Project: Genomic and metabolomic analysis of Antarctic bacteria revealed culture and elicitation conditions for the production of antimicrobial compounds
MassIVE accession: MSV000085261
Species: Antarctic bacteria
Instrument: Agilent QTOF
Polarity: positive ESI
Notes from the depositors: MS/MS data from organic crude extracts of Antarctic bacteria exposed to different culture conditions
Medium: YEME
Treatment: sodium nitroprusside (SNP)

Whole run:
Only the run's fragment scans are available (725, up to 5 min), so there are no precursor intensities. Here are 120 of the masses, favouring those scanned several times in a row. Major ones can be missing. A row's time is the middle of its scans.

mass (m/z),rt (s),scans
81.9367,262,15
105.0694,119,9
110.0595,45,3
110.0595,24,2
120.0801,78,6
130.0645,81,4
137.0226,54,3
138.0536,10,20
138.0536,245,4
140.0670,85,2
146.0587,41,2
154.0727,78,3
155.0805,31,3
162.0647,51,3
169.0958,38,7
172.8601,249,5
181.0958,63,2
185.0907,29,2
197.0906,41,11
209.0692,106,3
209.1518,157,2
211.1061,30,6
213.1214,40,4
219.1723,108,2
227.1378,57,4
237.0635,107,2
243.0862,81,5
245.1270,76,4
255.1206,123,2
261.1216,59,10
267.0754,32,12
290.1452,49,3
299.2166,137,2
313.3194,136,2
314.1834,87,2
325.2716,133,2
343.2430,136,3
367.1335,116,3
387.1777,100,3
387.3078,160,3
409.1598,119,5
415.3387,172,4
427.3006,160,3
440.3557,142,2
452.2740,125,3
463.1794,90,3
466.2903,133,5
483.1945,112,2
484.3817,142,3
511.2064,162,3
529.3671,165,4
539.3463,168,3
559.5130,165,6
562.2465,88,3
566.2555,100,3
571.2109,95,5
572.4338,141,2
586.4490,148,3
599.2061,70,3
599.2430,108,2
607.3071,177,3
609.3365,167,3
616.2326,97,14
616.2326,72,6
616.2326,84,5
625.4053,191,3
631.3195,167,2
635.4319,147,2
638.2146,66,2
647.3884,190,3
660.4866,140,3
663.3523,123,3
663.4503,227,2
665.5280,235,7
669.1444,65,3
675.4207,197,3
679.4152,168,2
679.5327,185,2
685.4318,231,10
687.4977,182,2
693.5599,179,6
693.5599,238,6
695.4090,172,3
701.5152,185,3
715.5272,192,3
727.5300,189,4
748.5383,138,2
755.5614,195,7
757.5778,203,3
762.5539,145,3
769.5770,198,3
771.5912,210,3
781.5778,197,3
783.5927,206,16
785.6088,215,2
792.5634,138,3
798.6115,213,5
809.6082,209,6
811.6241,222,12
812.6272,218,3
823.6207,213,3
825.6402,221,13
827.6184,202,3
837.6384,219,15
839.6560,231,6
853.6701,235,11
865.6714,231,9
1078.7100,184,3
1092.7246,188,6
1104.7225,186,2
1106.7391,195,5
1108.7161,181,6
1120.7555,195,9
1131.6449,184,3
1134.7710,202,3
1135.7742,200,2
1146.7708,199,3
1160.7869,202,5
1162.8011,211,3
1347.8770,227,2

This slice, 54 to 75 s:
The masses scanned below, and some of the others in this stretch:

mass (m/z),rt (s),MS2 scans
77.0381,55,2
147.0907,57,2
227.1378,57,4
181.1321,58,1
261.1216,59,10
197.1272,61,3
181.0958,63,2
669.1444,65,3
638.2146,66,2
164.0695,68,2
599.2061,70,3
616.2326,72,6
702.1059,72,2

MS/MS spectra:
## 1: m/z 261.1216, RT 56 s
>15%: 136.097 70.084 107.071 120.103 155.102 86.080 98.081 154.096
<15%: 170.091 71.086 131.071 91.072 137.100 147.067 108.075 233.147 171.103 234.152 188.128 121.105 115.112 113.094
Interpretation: Ion formula C14H17N2O3+; adduct and structure open. This scan alone may not settle the call.

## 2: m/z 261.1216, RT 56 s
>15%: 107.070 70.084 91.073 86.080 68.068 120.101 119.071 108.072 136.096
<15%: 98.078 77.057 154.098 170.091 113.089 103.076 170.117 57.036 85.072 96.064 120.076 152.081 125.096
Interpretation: Ion C14H17N2O3+, likely [M+H]+ of C14H16N2O3; structure open.

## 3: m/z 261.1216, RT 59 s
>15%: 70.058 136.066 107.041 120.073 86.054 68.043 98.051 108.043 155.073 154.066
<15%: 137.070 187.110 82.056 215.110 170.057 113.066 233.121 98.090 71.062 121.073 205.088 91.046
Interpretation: Ion formula C14H17N2O3+; adduct and structure open. This scan alone may not settle the call. Much of the strong signal is not assigned to this ion.

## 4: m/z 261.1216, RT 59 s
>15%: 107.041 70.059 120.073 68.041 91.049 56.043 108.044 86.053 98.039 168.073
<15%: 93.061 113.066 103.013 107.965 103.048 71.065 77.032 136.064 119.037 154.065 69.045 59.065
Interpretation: Ion formula C14H17N2O3+; adduct and structure open. This scan alone may not settle the call. Much of the strong signal is not assigned to this ion.

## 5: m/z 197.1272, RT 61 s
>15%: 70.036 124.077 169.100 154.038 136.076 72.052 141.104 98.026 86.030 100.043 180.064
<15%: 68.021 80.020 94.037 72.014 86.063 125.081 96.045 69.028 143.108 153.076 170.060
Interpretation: Tentative composition C10H17N2O2+. This scan alone may not settle the call. Much of the strong signal is not assigned to this ion.

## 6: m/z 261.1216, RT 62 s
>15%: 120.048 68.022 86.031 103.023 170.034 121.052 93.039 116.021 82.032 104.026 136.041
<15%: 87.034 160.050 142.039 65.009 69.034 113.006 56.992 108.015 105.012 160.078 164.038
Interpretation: Ion formula C14H17N2O3+; adduct and structure open. This scan alone may not settle the call. Much of the strong signal is not assigned to this ion.

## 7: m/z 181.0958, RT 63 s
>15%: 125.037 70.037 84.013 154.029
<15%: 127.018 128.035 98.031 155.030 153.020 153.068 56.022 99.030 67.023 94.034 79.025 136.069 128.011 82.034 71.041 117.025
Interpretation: Ion formula C9H13N2O2+; adduct and structure open. This scan alone may not settle the call. Much of the strong signal is not assigned to this ion.

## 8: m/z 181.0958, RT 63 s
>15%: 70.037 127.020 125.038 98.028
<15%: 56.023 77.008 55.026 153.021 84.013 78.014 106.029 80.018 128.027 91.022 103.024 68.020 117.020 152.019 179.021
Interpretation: Ion formula C9H13N2O2+; adduct and structure open. This scan alone may not settle the call. Much of the strong signal is not assigned to this ion.

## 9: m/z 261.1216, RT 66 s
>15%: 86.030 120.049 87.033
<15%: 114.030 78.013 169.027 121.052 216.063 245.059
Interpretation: Ion formula C14H17N2O3+; adduct and structure open. This scan alone may not settle the call.

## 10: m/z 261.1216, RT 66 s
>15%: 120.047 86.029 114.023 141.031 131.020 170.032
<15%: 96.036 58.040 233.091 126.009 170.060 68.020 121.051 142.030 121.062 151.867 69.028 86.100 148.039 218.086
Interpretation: Ion formula C14H17N2O3+; adduct and structure open. This scan alone may not settle the call. Much of the strong signal is not assigned to this ion.

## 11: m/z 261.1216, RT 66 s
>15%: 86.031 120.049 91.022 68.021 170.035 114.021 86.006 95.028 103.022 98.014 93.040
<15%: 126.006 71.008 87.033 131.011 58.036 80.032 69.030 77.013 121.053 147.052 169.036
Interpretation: Ion formula C14H17N2O3+; adduct and structure open. This scan alone may not settle the call. Much of the strong signal is not assigned to this ion.

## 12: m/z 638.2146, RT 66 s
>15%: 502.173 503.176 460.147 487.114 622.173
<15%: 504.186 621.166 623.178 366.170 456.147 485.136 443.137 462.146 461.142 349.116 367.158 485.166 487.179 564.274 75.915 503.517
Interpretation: Tentative composition C27H33N7NaO10+. Another ion of the same compound would help confirm this.

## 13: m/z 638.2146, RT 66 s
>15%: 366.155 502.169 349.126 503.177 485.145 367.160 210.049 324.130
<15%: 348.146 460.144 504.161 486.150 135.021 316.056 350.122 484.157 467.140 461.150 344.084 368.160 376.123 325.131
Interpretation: Tentative composition C27H33N7NaO10+. Another ion of the same compound would help confirm this.

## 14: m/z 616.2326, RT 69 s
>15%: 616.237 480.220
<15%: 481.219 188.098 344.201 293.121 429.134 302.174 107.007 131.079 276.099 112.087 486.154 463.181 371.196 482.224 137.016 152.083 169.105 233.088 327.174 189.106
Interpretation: Ion formula C27H34N7O10+; adduct and structure open.

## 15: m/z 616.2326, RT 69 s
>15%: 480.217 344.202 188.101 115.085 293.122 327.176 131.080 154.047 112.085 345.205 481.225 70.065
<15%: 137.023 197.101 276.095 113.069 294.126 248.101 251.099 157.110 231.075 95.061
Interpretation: Likely Heterobactin A, NC(=NCCCC(NC(=O)c1cccc(O)c1O)C(=O)NCC(=O)NC1CCCN(O)C1=O)NC(=O)c1cccc(O)c1O or a close isomer (C27H33N7O10, [M+H]+).
Fragment ions:
70.065 C4H8N+
95.061 C5H7N2+
115.085 C5H11N2O+
131.080 C5H11N2O2+
137.023 C7H5O3+
188.101 C7H14N3O3+
231.075 C12H11N2O3+
248.101 C12H14N3O3+
251.099 C7H15N4O6+

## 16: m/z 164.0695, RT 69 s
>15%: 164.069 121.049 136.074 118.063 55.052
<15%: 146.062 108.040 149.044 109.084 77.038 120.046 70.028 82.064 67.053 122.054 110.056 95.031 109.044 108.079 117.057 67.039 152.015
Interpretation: Tentative composition C9H10NO2+.

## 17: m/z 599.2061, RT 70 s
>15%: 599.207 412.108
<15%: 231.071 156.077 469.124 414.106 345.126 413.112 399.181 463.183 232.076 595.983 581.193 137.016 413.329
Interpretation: Ion C27H31N6O10+, likely [M+H]+ of C27H30N6O10; structure open. Likely class: Carboxylic acids and derivatives. This scan alone may not settle the call.
Fragment ions:
156.077 C6H10N3O2+
412.108 C15H18N5O9+
414.106 C18H16N5O7+
599.207 C27H31N6O10+ (precursor)
Candidates for C27H30N6O10 [M+H]+, with the chance of each:
O=C(CNC(=O)C(CCCNC(=O)c1cccc(O)c1O)NC(=O)c1c(O)ccc2ocnc12)NC1CCCN(O)C1=O, p=0.17
something else, p=0.83

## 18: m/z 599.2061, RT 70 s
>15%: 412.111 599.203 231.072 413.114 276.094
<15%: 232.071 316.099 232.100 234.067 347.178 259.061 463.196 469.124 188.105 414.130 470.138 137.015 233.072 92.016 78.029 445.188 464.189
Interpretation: Ion C27H31N6O10+, likely [M+H]+ of C27H30N6O10; structure open. This scan alone may not settle the call.
Fragment ions:
232.071 C11H10N3O3+
599.203 C27H31N6O10+ (precursor)
Candidates for C27H30N6O10 [M+H]+, with the chance of each:
O=C(CNC(=O)C(CCCNC(=O)c1cccc(O)c1O)NC(=O)c1c(O)ccc2ocnc12)NC1CCCN(O)C1=O, p=0.17
something else, p=0.83

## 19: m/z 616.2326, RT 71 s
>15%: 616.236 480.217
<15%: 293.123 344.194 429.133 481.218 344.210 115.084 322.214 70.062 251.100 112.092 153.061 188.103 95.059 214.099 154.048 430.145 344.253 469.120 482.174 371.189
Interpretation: Tentatively Heterobactin A, NC(=NCCCC(NC(=O)c1cccc(O)c1O)C(=O)NCC(=O)NC1CCCN(O)C1=O)NC(=O)c1cccc(O)c1O or a related isomer (C27H33N7O10, [M+H]+). This scan alone may not settle the call.
Fragment ions:
95.059 C5H7N2+
188.103 C7H14N3O3+
616.236 C27H34N7O10+ (precursor)

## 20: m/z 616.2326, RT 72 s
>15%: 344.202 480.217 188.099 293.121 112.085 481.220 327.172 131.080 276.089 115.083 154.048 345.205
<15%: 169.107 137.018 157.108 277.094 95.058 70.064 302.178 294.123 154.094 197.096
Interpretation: Ion formula C27H34N7O10+; adduct and structure open. This scan alone may not settle the call.
Fragment ions:
70.064 C4H8N+
112.085 C5H10N3+
131.080 C5H11N2O2+
137.018 C2H5N2O5+
154.048 C7H8NO3+
157.108 C6H13N4O+
169.107 C7H13N4O+
197.096 C14H13O+
302.178 C7H24N7O6+

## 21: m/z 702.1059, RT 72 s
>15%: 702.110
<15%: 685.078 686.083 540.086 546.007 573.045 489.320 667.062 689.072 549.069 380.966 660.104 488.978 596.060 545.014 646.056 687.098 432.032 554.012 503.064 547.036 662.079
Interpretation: Candidate ion formulas, none certain: C22H28N3O23+, score 0.09. Mass differences fit NH3 to 685.078.

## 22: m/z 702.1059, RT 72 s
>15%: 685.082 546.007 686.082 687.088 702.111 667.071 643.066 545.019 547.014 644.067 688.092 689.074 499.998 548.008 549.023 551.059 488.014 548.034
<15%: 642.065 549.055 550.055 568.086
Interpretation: Candidate ion formulas, none certain: C34H24NO16+, score 0.15; C22H28N3O23+, score 0.11. Mass differences fit NH3 to 685.082, H2O + NH3 to 667.071.

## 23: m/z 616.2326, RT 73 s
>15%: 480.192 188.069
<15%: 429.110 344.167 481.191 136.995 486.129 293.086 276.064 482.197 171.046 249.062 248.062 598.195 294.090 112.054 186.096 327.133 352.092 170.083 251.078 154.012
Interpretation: Tentative composition C27H34N7O10+. This scan alone may not settle the call.
Fragment ions:
188.069 C11H10NO2+
480.192 C22H30N3O9+
Candidates for C27H33N7O10 [M+H]+, with the chance of each:
Heterobactin A, NC(=NCCCC(NC(=O)c1cccc(O)c1O)C(=O)NCC(=O)NC1CCCN(O)C1=O)NC(=O)c1cccc(O)c1O, p=0.24
something else, p=0.76

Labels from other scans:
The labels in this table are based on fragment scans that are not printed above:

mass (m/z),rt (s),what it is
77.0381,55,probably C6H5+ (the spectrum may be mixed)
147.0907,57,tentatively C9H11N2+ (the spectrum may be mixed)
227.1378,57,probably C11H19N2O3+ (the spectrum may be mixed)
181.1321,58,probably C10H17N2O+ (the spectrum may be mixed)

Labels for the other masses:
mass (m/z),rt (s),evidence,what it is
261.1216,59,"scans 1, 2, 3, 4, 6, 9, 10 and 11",probably C14H16N2O3 [M+H]+
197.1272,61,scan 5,tentatively C10H17N2O2+ (the spectrum may be mixed)
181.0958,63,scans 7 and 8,probably C9H13N2O2+ (the spectrum may be mixed)
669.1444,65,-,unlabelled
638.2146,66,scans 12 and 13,tentatively C27H33N7NaO10+
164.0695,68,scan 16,tentatively C9H10NO2+
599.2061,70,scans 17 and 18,probably C27H30N6O10 [M+H]+
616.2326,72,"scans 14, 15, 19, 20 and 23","likely Heterobactin A or an isomer, C27H33N7O10 [M+H]+"
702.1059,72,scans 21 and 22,unlabelled